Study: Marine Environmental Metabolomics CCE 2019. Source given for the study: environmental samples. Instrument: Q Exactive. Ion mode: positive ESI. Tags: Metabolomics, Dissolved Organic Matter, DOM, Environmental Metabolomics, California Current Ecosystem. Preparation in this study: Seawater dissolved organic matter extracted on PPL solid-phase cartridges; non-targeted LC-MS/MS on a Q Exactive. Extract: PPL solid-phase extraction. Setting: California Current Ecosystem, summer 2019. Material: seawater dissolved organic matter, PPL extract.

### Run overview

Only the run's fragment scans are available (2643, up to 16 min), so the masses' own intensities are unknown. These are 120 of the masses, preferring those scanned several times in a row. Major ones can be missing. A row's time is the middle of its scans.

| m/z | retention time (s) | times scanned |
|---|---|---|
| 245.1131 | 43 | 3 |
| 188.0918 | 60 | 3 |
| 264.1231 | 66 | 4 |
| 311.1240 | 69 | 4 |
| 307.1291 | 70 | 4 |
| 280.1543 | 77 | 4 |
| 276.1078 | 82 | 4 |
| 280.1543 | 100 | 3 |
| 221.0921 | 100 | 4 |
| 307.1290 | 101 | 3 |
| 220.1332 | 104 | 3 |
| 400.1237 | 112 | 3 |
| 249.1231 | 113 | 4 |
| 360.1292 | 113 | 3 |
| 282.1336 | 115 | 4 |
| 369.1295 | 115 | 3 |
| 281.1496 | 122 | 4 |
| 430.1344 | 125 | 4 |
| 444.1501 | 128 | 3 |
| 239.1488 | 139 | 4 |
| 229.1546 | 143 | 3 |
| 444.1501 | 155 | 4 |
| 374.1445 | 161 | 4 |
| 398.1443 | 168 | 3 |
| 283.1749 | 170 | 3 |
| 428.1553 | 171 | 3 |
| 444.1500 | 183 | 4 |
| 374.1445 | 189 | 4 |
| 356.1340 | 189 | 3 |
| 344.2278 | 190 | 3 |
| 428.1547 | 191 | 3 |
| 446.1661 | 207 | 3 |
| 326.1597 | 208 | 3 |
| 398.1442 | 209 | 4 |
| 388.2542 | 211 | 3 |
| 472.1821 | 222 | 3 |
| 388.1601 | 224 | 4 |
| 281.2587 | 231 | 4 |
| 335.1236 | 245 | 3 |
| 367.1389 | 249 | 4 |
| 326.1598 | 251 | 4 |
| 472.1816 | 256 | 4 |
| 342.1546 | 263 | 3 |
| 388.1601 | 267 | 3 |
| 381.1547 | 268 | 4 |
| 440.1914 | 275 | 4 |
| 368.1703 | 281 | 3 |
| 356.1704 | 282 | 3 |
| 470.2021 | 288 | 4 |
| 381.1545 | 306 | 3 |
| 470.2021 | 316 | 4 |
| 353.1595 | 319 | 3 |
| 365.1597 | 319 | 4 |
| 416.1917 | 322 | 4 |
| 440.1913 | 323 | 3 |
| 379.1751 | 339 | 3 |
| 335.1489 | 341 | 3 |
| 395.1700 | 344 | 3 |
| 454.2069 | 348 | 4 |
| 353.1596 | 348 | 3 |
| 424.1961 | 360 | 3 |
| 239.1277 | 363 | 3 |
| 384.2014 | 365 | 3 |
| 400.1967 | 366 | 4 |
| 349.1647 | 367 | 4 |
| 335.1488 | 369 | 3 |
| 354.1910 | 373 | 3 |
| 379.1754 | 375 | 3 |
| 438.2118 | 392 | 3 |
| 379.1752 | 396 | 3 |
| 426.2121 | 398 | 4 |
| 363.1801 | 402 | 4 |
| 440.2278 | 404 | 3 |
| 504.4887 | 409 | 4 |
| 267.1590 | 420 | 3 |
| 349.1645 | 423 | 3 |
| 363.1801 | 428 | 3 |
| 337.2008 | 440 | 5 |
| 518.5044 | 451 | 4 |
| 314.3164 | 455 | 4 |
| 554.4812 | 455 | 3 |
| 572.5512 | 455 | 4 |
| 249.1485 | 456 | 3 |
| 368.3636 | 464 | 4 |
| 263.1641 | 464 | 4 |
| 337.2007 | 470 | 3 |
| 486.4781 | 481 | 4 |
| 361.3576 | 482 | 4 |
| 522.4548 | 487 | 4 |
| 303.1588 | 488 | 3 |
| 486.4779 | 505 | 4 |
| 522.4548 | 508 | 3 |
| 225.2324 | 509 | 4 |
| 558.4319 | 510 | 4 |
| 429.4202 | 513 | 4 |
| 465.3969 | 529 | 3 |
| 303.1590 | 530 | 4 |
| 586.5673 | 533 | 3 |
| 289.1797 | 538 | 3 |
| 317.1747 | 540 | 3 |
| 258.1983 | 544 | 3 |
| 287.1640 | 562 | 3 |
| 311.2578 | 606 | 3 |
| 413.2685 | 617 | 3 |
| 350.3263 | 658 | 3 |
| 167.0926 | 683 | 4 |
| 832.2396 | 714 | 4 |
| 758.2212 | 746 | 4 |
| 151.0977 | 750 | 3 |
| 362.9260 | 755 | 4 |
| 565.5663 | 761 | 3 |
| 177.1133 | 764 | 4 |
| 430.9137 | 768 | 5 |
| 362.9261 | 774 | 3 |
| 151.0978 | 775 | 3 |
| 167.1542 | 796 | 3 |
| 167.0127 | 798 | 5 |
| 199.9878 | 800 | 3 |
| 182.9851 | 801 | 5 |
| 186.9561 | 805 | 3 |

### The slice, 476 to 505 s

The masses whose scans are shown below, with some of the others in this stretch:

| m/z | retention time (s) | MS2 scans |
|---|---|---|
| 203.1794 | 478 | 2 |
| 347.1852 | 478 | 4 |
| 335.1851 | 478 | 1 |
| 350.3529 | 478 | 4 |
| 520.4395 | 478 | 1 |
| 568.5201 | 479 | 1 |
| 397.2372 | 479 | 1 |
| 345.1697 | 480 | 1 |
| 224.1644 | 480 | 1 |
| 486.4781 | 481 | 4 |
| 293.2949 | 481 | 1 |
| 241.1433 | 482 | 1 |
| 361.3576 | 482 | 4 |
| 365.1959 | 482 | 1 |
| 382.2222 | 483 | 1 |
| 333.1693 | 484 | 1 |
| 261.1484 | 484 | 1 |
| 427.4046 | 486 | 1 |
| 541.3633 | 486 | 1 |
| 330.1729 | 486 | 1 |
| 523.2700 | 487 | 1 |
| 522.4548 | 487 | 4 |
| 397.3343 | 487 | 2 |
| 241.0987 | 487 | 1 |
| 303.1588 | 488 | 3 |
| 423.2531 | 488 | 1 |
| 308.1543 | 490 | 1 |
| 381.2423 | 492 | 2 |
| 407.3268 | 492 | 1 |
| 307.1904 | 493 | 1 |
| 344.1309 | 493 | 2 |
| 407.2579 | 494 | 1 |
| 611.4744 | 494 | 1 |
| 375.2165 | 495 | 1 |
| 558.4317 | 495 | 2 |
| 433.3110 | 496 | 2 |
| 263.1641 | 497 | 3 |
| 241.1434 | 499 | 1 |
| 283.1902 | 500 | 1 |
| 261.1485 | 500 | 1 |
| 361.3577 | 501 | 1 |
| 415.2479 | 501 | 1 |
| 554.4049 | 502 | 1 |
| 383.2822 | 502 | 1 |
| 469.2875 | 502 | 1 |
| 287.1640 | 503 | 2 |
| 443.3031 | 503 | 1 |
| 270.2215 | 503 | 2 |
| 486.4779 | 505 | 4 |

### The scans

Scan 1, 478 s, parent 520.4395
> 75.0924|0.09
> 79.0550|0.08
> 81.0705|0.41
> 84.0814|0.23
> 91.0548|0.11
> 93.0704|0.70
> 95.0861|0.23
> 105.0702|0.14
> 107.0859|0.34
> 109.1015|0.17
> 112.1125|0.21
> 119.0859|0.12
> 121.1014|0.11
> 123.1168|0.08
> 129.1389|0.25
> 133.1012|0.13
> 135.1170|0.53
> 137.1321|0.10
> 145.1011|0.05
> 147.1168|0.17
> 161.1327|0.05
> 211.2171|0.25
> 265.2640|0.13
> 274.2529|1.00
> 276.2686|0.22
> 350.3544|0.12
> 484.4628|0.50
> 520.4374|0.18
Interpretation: Fragments with one fitting formula: 161.1327 C12H17+, 147.1168 C11H15+, 135.1170 C10H15+, 129.1389 C7H17N2+, 123.1168 C9H15+, 119.0859 C9H11+, 112.1125 C7H14N+, 109.1015 C8H13+, 107.0859 C8H11+, 105.0702 C8H9+, 95.0861 C7H11+, 93.0704 C7H9+, 91.0548 C7H7+, 84.0814 C5H10N+, 81.0705 C6H9+, 75.0924 C3H11N2+. Often a marker: 84.0814 (lysine or pipecolate immonium); isomers are possible. Formula: undetermined. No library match.

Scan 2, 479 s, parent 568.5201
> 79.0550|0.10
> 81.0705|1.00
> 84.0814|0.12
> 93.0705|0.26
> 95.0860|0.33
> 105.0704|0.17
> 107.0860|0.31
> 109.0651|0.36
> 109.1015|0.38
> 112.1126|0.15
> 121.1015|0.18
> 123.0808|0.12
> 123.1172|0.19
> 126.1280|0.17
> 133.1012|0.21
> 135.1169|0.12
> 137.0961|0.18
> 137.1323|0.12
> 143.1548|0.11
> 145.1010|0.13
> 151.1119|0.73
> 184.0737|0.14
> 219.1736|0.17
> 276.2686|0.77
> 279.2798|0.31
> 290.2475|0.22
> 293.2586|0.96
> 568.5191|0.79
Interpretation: Fragments with one fitting formula: 151.1119 C10H15O+, 143.1548 C8H19N2+, 137.0961 C9H13O+, 135.1169 C10H15+, 126.1280 C8H16N+, 123.1172 C9H15+, 123.0808 C8H11O+, 112.1126 C7H14N+, 109.1015 C8H13+, 109.0651 C7H9O+, 107.0860 C8H11+, 105.0704 C8H9+, 95.0860 C7H11+, 93.0705 C7H9+, 84.0814 C5H10N+, 81.0705 C6H9+. Formula: undetermined. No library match.

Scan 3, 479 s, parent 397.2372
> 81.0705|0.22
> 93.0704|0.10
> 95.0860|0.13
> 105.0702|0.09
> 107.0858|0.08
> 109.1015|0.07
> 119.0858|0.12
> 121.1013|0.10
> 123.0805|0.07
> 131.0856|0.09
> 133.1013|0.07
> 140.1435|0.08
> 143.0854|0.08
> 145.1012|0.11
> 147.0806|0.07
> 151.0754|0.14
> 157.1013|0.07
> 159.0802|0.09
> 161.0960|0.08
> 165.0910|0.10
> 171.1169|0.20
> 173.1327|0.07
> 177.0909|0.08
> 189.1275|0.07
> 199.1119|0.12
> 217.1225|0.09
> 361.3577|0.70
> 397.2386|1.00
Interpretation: Tentative composition C25H33O4+. (p = 0.82).
Peak formulas, by exact mass:
81.0705 C6H9+
93.0704 C7H9+
95.0860 C7H11+
105.0702 C8H9+
107.0858 C8H11+
109.1015 C8H13+
119.0858 C9H11+
123.0805 C8H11O+
131.0856 C10H11+
143.0854 C11H11+
147.0806 C10H11O+
151.0754 C9H11O2+
157.1013 C12H13+
159.0802 C11H11O+
161.0960 C11H13O+
165.0910 C10H13O2+
171.1169 C13H15+
173.1327 C13H17+
177.0909 C11H13O2+
189.1275 C13H17O+
199.1119 C14H15O+ loss of C11H18O3
217.1225 C14H17O2+ loss of C11H16O2
397.2386 C25H33O4+ (precursor)

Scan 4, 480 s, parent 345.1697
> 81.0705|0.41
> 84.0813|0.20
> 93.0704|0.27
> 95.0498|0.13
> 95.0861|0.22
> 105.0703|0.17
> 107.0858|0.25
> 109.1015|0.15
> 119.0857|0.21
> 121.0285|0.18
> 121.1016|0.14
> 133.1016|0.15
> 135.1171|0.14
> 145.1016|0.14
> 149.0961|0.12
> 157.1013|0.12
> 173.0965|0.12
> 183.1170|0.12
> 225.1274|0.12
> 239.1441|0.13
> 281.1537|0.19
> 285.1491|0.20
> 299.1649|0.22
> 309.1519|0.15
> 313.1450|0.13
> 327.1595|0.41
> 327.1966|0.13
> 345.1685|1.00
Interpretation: Losses from the precursor: H2O to 327.1595, CH2O2 to 299.1649, C2H4O2 to 285.1491, CH2O2 + H2O to 281.1537. Fragments with one fitting formula: 157.1013 C12H13+, 149.0961 C10H13O+, 135.1171 C10H15+, 119.0857 C9H11+, 109.1015 C8H13+, 107.0858 C8H11+, 105.0703 C8H9+, 95.0861 C7H11+, 95.0498 C6H7O+, 93.0704 C7H9+, 84.0813 C5H10N+, 81.0705 C6H9+. Often a marker: 84.0813 (lysine or pipecolate immonium); isomers are possible. Formula: undetermined. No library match.

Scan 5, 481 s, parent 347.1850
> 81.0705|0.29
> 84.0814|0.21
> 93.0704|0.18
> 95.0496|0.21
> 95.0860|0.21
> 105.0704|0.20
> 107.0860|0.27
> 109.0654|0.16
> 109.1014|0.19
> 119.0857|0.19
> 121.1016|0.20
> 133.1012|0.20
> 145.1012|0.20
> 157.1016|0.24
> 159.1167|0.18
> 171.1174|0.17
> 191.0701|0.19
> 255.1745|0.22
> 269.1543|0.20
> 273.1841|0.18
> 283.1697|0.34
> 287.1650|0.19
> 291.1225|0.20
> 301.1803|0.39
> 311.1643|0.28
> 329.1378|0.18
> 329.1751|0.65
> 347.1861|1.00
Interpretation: Losses from the precursor: H2O to 329.1751, 2 H2O to 311.1643, CH2O2 to 301.1803, CH2O2 + H2O to 283.1697. Fragments with one fitting formula: 171.1174 C13H15+, 157.1016 C12H13+, 119.0857 C9H11+, 109.1014 C8H13+, 109.0654 C7H9O+, 107.0860 C8H11+, 105.0704 C8H9+, 95.0860 C7H11+, 95.0496 C6H7O+, 93.0704 C7H9+, 84.0814 C5H10N+, 81.0705 C6H9+. Often a marker: 84.0814 (lysine or pipecolate immonium); isomers are possible. Formula: undetermined. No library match.

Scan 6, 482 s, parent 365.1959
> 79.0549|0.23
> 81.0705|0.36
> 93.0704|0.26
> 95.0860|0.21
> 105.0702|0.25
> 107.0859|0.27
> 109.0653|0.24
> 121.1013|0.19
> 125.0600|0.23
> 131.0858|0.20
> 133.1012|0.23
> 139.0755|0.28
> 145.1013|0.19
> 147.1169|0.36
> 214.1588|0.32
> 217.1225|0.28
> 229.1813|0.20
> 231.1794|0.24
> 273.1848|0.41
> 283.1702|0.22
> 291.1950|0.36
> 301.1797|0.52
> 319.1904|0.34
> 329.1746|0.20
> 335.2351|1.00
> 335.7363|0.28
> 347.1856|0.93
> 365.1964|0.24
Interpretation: Likely formula C20H28O6 ([M+H]+, ion C20H29O6+). (p = 0.81).
Peak formulas, by exact mass:
79.0549 C6H7+
81.0705 C6H9+
93.0704 C7H9+
95.0860 C7H11+
105.0702 C8H9+
107.0859 C8H11+
109.0653 C7H9O+
125.0600 C7H9O2+
131.0858 C10H11+
139.0755 C8H11O2+
147.1169 C11H15+
217.1225 C14H17O2+ loss of C6H12O4
229.1813 C13H25O3+ loss of C7H4O3
273.1848 C18H25O2+ loss of C2H4O4
283.1702 C19H23O2+
301.1797 C19H25O3+ loss of CH2O2 + H2O
319.1904 C19H27O4+ loss of CH2O2
347.1856 C20H27O5+ loss of H2O
365.1964 C20H29O6+ (precursor)

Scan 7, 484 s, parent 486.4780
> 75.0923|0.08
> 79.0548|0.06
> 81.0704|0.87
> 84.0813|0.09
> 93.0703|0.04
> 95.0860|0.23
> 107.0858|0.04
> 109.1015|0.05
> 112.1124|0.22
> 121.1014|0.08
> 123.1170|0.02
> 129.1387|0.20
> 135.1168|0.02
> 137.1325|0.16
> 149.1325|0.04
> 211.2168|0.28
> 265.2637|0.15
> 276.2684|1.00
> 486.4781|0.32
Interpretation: Likely formula C32H59N3 ([M+H]+, ion C32H60N3+). (p = 0.79).
Peak formulas, by exact mass:
75.0923 C3H11N2+
79.0548 C6H7+
81.0704 C6H9+
84.0813 C5H10N+
93.0703 C7H9+
95.0860 C7H11+
109.1015 C8H13+
112.1124 C7H14N+
129.1387 C7H17N2+
137.1325 C10H17+
149.1325 C11H17+
211.2168 C13H27N2+
265.2637 C17H33N2+
276.2684 C19H34N+
486.4781 C32H60N3+ (precursor)
Candidates for C32H59N3 [M+H]+, with the chance of each:
CC(C)=CCCC(C)=CCCC(C)=CCNCCCCNCCCNCC=C(C)CCC=C(C)C (in silico), p=7%
CC(C)=CCCC(C)=CCCC(C)=CCNCCCCN(CC=C(C)CCC=C(C)C)CCCN (in silico), p=3%
not listed, p=90%

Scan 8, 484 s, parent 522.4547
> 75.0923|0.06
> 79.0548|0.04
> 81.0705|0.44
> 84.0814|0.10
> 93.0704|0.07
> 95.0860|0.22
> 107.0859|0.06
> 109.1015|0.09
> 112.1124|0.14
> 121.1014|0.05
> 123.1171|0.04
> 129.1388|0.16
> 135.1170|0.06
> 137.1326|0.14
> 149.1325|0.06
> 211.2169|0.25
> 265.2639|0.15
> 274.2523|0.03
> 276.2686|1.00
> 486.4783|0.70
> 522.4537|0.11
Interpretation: Fragments with one fitting formula: 149.1325 C11H17+, 137.1326 C10H17+, 135.1170 C10H15+, 129.1388 C7H17N2+, 112.1124 C7H14N+, 109.1015 C8H13+, 107.0859 C8H11+, 95.0860 C7H11+, 93.0704 C7H9+, 84.0814 C5H10N+, 81.0705 C6H9+, 75.0923 C3H11N2+. Formula: undetermined. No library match.

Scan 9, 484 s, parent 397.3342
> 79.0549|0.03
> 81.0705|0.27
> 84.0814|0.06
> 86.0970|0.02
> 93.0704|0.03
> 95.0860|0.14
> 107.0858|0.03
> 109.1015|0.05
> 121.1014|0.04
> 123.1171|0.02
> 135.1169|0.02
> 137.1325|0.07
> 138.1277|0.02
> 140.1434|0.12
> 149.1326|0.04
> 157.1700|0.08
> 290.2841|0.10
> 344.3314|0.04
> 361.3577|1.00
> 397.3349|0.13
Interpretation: Losses from the precursor: HCl to 361.3577. Fragments with one fitting formula: 157.1700 C9H21N2+, 140.1434 C9H18N+, 137.1325 C10H17+, 109.1015 C8H13+, 95.0860 C7H11+, 84.0814 C5H10N+, 81.0705 C6H9+. Formula: undetermined. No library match.

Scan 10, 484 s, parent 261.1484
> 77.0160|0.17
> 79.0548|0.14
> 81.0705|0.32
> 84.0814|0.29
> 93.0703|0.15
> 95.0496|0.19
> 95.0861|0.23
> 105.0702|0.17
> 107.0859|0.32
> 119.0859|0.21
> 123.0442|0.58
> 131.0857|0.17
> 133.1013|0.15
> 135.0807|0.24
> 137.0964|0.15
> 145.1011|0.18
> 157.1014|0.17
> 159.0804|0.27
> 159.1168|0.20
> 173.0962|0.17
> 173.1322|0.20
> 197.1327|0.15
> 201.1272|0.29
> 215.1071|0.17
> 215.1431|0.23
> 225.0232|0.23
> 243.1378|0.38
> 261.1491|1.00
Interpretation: Losses from the precursor: H2O to 243.1378, CH2O2 to 215.1431, C2H6O to 215.1071, C2H4O2 to 201.1272. Fragments with one fitting formula: 173.0962 C12H13O+, 159.0804 C11H11O+, 157.1014 C12H13+, 137.0964 C9H13O+, 135.0807 C9H11O+, 131.0857 C10H11+, 123.0442 C7H7O2+, 119.0859 C9H11+, 107.0859 C8H11+, 105.0702 C8H9+, 95.0861 C7H11+, 95.0496 C6H7O+, 93.0703 C7H9+, 84.0814 C5H10N+, 81.0705 C6H9+, 79.0548 C6H7+. Often a marker: 84.0814 (lysine or pipecolate immonium); isomers are possible. Formula: undetermined. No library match.

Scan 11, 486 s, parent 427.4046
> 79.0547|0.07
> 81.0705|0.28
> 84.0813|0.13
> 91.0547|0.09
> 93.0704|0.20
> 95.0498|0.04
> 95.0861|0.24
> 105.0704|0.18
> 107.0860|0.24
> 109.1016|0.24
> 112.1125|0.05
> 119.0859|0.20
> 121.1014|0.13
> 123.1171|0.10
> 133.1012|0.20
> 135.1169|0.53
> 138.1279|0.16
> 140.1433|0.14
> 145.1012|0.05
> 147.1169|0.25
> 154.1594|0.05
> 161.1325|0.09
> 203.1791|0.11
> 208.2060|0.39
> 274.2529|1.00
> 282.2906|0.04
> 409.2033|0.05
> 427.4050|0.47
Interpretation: Likely formula C29H50N2 ([M+H]+, ion C29H51N2+). (p = 0.77).
Peak formulas, by exact mass:
79.0547 C6H7+
81.0705 C6H9+
84.0813 C5H10N+
91.0547 C7H7+
93.0704 C7H9+
95.0861 C7H11+
105.0704 C8H9+
107.0860 C8H11+
109.1016 C8H13+
112.1125 C7H14N+
119.0859 C9H11+
123.1171 C9H15+
135.1169 C10H15+
138.1279 C9H16N+
140.1433 C9H18N+
147.1169 C11H15+
154.1594 C10H20N+
161.1325 C12H17+
203.1791 C15H23+
208.2060 C14H26N+
274.2529 C19H32N+ loss of C10H19N
427.4050 C29H51N2+ (precursor)

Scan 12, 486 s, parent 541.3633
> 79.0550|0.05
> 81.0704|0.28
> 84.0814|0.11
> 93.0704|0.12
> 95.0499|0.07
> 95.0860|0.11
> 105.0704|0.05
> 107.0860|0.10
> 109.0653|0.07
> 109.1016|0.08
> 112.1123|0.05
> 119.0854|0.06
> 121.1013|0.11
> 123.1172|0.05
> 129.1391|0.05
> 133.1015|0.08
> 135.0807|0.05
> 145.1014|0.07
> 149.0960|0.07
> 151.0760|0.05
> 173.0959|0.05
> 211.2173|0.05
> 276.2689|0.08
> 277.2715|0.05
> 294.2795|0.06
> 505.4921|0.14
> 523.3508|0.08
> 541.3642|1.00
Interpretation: Tentative composition C32H49N2O5+. (p = 0.78).
Peak formulas, by exact mass:
79.0550 C6H7+
81.0704 C6H9+
84.0814 C5H10N+
93.0704 C7H9+
95.0499 C6H7O+
95.0860 C7H11+
105.0704 C8H9+
107.0860 C8H11+
109.0653 C7H9O+
109.1016 C8H13+
112.1123 C7H14N+
119.0854 C9H11+
123.1172 C9H15+
129.1391 C7H17N2+
135.0807 C9H11O+
149.0960 C10H13O+
151.0760 C9H11O2+
173.0959 C12H13O+
211.2173 C13H27N2+
276.2689 C19H34N+
294.2795 C19H36NO+
541.3642 C32H49N2O5+ (precursor)

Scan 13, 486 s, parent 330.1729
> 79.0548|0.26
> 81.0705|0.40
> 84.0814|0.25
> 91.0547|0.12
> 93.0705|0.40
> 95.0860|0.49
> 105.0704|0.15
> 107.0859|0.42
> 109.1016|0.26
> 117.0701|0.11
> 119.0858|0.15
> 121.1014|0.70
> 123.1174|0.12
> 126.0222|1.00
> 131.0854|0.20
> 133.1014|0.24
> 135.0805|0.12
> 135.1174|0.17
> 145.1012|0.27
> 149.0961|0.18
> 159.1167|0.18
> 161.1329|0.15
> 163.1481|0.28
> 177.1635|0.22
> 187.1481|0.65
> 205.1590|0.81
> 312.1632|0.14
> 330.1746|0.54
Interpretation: Tentatively the lipid FA 14:3 amide of taurine (C16H27NO4S, [M+H]+). (p = 0.70).
Peak formulas, by exact mass:
79.0548 C6H7+
81.0705 C6H9+
84.0814 C5H10N+
91.0547 C7H7+
93.0705 C7H9+
95.0860 C7H11+
105.0704 C8H9+
107.0859 C8H11+
109.1016 C8H13+
117.0701 C9H9+
119.0858 C9H11+
123.1174 C9H15+
126.0222 C2H8NO3S+
131.0854 C10H11+
135.0805 C9H11O+ loss of C7H17NO3S
135.1174 C10H15+ loss of C6H13NO4S
149.0961 C10H13O+ loss of C6H15NO3S
159.1167 C12H15+
161.1329 C12H17+ loss of C4H11NO4S
163.1481 C12H19+ loss of C4H9NO4S
177.1635 C13H21+ loss of C3H7NO4S
187.1481 C14H19+
205.1590 C14H21O+ loss of C2H7NO3S
312.1632 C16H26NO3S+ loss of H2O
330.1746 C16H28NO4S+ (precursor)

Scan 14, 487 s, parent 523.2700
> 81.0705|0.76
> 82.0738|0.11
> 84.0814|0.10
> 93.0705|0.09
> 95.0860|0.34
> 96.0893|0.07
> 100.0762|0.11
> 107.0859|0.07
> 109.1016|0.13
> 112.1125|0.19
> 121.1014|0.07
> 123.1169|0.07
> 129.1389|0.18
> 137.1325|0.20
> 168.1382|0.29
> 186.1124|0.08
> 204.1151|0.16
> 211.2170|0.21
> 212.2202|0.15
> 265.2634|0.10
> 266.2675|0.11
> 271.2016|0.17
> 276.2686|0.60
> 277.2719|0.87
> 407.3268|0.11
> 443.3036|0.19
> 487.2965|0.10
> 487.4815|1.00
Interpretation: Fragments with one fitting formula: 137.1325 C10H17+, 129.1389 C7H17N2+, 123.1169 C9H15+, 112.1125 C7H14N+, 109.1016 C8H13+, 107.0859 C8H11+, 100.0762 C5H10NO+, 95.0860 C7H11+, 93.0705 C7H9+, 84.0814 C5H10N+, 81.0705 C6H9+. Formula: undetermined. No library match.

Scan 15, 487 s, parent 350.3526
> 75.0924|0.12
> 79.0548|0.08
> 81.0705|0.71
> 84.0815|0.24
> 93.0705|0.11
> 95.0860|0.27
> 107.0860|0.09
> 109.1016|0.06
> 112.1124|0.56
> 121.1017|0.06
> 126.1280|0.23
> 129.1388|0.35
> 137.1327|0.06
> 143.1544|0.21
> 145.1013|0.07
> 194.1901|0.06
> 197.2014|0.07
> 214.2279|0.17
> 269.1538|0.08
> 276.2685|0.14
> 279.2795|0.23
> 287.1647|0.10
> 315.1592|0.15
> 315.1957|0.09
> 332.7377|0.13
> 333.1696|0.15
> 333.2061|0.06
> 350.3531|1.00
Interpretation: [M+H]+ of C22H43N3; a weak lead is CC(C)=CCCC(C)=CCCC(C)=CCNCCCNCCCCN or something close to it. (p = 0.51).
Peak formulas, by exact mass:
75.0924 C3H11N2+
79.0548 C6H7+
81.0705 C6H9+
84.0815 C5H10N+
93.0705 C7H9+
95.0860 C7H11+
107.0860 C8H11+
109.1016 C8H13+
112.1124 C7H14N+
126.1280 C8H16N+
129.1388 C7H17N2+
137.1327 C10H17+
143.1544 C8H19N2+
194.1901 C13H24N+ loss of C9H20N2
197.2014 C12H25N2+ loss of C10H19N
214.2279 C12H28N3+ loss of C10H16
276.2685 C19H34N+ loss of C3H10N2
279.2795 C18H35N2+ loss of C4H9N
350.3531 C22H44N3+ (precursor)

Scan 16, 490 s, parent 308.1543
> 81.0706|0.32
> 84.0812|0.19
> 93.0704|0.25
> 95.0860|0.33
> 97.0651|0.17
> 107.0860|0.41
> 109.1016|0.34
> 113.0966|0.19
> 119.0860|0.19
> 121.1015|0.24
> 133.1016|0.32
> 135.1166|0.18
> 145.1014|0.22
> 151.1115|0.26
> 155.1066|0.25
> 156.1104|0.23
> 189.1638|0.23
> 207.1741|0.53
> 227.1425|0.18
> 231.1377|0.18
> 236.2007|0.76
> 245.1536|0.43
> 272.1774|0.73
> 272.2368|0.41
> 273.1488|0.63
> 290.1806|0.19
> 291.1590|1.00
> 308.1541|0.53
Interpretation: Losses from the precursor: HCl to 272.1774. Fragments with one fitting formula: 119.0860 C9H11+, 113.0966 C7H13O+, 109.1016 C8H13+, 107.0860 C8H11+, 97.0651 C6H9O+, 95.0860 C7H11+, 93.0704 C7H9+, 84.0812 C5H10N+, 81.0706 C6H9+. Often a marker: 84.0812 (lysine or pipecolate immonium); isomers are possible. Formula: undetermined. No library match.

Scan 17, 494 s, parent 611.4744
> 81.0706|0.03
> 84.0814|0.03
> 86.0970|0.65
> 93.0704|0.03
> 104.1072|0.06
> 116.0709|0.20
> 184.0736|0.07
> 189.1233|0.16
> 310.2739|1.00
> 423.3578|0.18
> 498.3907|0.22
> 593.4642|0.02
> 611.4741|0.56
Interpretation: Likely formula C33H62N4O6 ([M+H]+, ion C33H63N4O6+). (p = 0.85).
Peak formulas, by exact mass:
86.0970 C5H12N+
104.1072 C5H14NO+
116.0709 C5H10NO2+
189.1233 C8H17N2O3+
498.3907 C27H52N3O5+ loss of C6H11NO
611.4741 C33H63N4O6+ (precursor)

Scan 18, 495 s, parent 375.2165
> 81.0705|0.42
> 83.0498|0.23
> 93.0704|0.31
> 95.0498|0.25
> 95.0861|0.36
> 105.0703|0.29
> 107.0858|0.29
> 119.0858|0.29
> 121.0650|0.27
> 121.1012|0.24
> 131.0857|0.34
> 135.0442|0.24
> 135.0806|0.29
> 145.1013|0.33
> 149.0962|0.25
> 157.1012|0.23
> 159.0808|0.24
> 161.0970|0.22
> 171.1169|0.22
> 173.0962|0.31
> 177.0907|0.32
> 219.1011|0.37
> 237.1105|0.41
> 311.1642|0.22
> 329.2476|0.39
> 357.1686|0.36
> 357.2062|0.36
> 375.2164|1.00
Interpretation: Likely formula C22H30O5 ([M+H]+, ion C22H31O5+). (p = 0.72).
Peak formulas, by exact mass:
81.0705 C6H9+
83.0498 C5H7O+
93.0704 C7H9+
95.0498 C6H7O+
95.0861 C7H11+
105.0703 C8H9+
107.0858 C8H11+
119.0858 C9H11+
121.0650 C8H9O+
131.0857 C10H11+
135.0442 C8H7O2+
135.0806 C9H11O+
149.0962 C10H13O+
157.1012 C12H13+
159.0808 C11H11O+
161.0970 C11H13O+
171.1169 C13H15+
173.0962 C12H13O+
177.0907 C11H13O2+ loss of C11H18O3
311.1642 C20H23O3+
357.2062 C22H29O4+ loss of H2O
375.2164 C22H31O5+ (precursor)

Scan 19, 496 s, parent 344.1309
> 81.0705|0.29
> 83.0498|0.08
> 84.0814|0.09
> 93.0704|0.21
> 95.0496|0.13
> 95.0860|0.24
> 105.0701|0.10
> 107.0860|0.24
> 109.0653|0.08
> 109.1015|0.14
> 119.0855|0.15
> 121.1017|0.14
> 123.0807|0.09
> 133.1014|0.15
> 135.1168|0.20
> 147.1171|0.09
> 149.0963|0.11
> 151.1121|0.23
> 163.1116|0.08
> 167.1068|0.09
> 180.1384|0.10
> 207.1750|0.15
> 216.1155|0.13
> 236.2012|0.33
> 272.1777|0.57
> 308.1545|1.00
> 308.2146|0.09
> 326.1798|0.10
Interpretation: Losses from the precursor: HCl to 308.1545. Fragments with one fitting formula: 151.1121 C10H15O+, 149.0963 C10H13O+, 147.1171 C11H15+, 135.1168 C10H15+, 123.0807 C8H11O+, 119.0855 C9H11+, 109.1015 C8H13+, 109.0653 C7H9O+, 107.0860 C8H11+, 105.0701 C8H9+, 95.0860 C7H11+, 95.0496 C6H7O+, 93.0704 C7H9+, 84.0814 C5H10N+, 83.0498 C5H7O+, 81.0705 C6H9+. Formula: undetermined. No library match.

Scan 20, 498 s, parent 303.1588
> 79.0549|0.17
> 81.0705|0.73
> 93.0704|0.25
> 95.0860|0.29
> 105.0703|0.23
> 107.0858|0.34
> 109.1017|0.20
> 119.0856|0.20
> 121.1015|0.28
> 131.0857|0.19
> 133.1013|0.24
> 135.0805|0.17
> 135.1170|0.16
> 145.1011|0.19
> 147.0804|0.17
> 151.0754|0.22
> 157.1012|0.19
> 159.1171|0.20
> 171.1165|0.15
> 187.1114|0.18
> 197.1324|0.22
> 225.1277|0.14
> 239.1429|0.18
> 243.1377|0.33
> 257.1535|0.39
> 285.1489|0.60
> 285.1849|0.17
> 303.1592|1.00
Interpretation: Losses from the precursor: H2O to 285.1489, CH2O2 to 257.1535, C2H4O2 to 243.1377, C6H10O4 to 157.1012. Fragments with one fitting formula: 159.1171 C12H15+, 157.1012 C12H13+, 147.0804 C10H11O+, 135.1170 C10H15+, 135.0805 C9H11O+, 131.0857 C10H11+, 119.0856 C9H11+, 109.1017 C8H13+, 107.0858 C8H11+, 105.0703 C8H9+, 95.0860 C7H11+, 93.0704 C7H9+, 81.0705 C6H9+, 79.0549 C6H7+. Formula: undetermined. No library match.

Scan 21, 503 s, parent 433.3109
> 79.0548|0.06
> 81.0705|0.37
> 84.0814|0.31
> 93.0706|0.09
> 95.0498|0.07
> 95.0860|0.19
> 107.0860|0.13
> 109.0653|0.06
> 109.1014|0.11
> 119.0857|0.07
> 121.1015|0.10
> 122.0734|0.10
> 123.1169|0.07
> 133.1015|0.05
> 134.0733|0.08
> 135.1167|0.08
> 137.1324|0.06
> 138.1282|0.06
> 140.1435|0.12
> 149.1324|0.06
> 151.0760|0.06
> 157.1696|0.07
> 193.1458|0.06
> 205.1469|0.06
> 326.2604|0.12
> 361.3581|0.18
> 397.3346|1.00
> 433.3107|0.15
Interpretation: Losses from the precursor: HCl to 397.3346. Fragments with one fitting formula: 151.0760 C9H11O2+, 140.1435 C9H18N+, 138.1282 C9H16N+, 123.1169 C9H15+, 119.0857 C9H11+, 109.1014 C8H13+, 109.0653 C7H9O+, 107.0860 C8H11+, 95.0860 C7H11+, 95.0498 C6H7O+, 93.0706 C7H9+, 84.0814 C5H10N+, 81.0705 C6H9+, 79.0548 C6H7+. Often a marker: 84.0814 (lysine or pipecolate immonium); isomers are possible. Formula: undetermined. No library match.

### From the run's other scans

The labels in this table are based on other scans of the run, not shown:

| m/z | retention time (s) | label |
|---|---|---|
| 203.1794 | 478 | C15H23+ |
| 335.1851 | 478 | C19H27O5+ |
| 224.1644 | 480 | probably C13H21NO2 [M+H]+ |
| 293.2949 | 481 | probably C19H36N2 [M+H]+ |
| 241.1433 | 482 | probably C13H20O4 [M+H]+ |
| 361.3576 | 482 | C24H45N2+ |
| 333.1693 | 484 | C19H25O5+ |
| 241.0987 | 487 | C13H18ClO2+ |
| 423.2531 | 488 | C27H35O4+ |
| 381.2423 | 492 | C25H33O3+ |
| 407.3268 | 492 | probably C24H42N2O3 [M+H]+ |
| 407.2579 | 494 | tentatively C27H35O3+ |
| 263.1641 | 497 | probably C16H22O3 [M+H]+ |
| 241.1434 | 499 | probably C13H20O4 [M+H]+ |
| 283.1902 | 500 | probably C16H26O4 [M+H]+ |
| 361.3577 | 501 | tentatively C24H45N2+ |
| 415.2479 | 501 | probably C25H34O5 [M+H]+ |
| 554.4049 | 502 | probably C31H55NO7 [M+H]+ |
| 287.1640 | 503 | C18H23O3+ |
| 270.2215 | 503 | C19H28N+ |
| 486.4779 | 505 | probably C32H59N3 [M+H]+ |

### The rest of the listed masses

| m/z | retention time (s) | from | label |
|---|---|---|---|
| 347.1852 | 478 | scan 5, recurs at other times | no label (perhaps background, or a peak's tail) |
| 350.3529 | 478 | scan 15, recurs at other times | tentatively CC(C)=CCCC(C)=CCCC(C)=CCNCCCNCCCCN or an isomer, C22H43N3 [M+H]+ (perhaps background, or a peak's tail) |
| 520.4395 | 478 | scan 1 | no label |
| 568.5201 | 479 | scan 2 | no label |
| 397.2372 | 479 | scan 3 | tentatively C25H33O4+ |
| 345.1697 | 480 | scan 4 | no label |
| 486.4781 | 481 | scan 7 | probably C32H59N3 [M+H]+ |
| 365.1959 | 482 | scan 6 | probably C20H28O6 [M+H]+ |
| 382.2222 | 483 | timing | probably [M+NH4]+ of the molecule that gives 365.1959 (C20H28O6) |
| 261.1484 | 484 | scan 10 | no label |
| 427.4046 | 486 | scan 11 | probably C29H50N2 [M+H]+ |
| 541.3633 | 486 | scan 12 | tentatively C32H49N2O5+ |
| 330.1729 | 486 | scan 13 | tentatively FA 14:3 amide of taurine, C16H27NO4S [M+H]+ |
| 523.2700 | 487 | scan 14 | no label |
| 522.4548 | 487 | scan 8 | no label |
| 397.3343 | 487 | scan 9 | no label |
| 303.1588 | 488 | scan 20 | no label |
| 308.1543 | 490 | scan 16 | no label |
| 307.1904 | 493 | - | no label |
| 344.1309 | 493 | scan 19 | no label |
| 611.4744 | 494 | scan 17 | probably C33H62N4O6 [M+H]+ |
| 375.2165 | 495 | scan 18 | probably C22H30O5 [M+H]+ |
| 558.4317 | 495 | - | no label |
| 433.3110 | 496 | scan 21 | no label |
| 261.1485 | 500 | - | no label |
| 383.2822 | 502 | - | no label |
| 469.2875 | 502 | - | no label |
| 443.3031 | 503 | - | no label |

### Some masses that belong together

- At 482 s, 2 masses probably come from one molecule, C20H28O6: 365.1959 [M+H]+ and 382.2222 [M+NH4]+.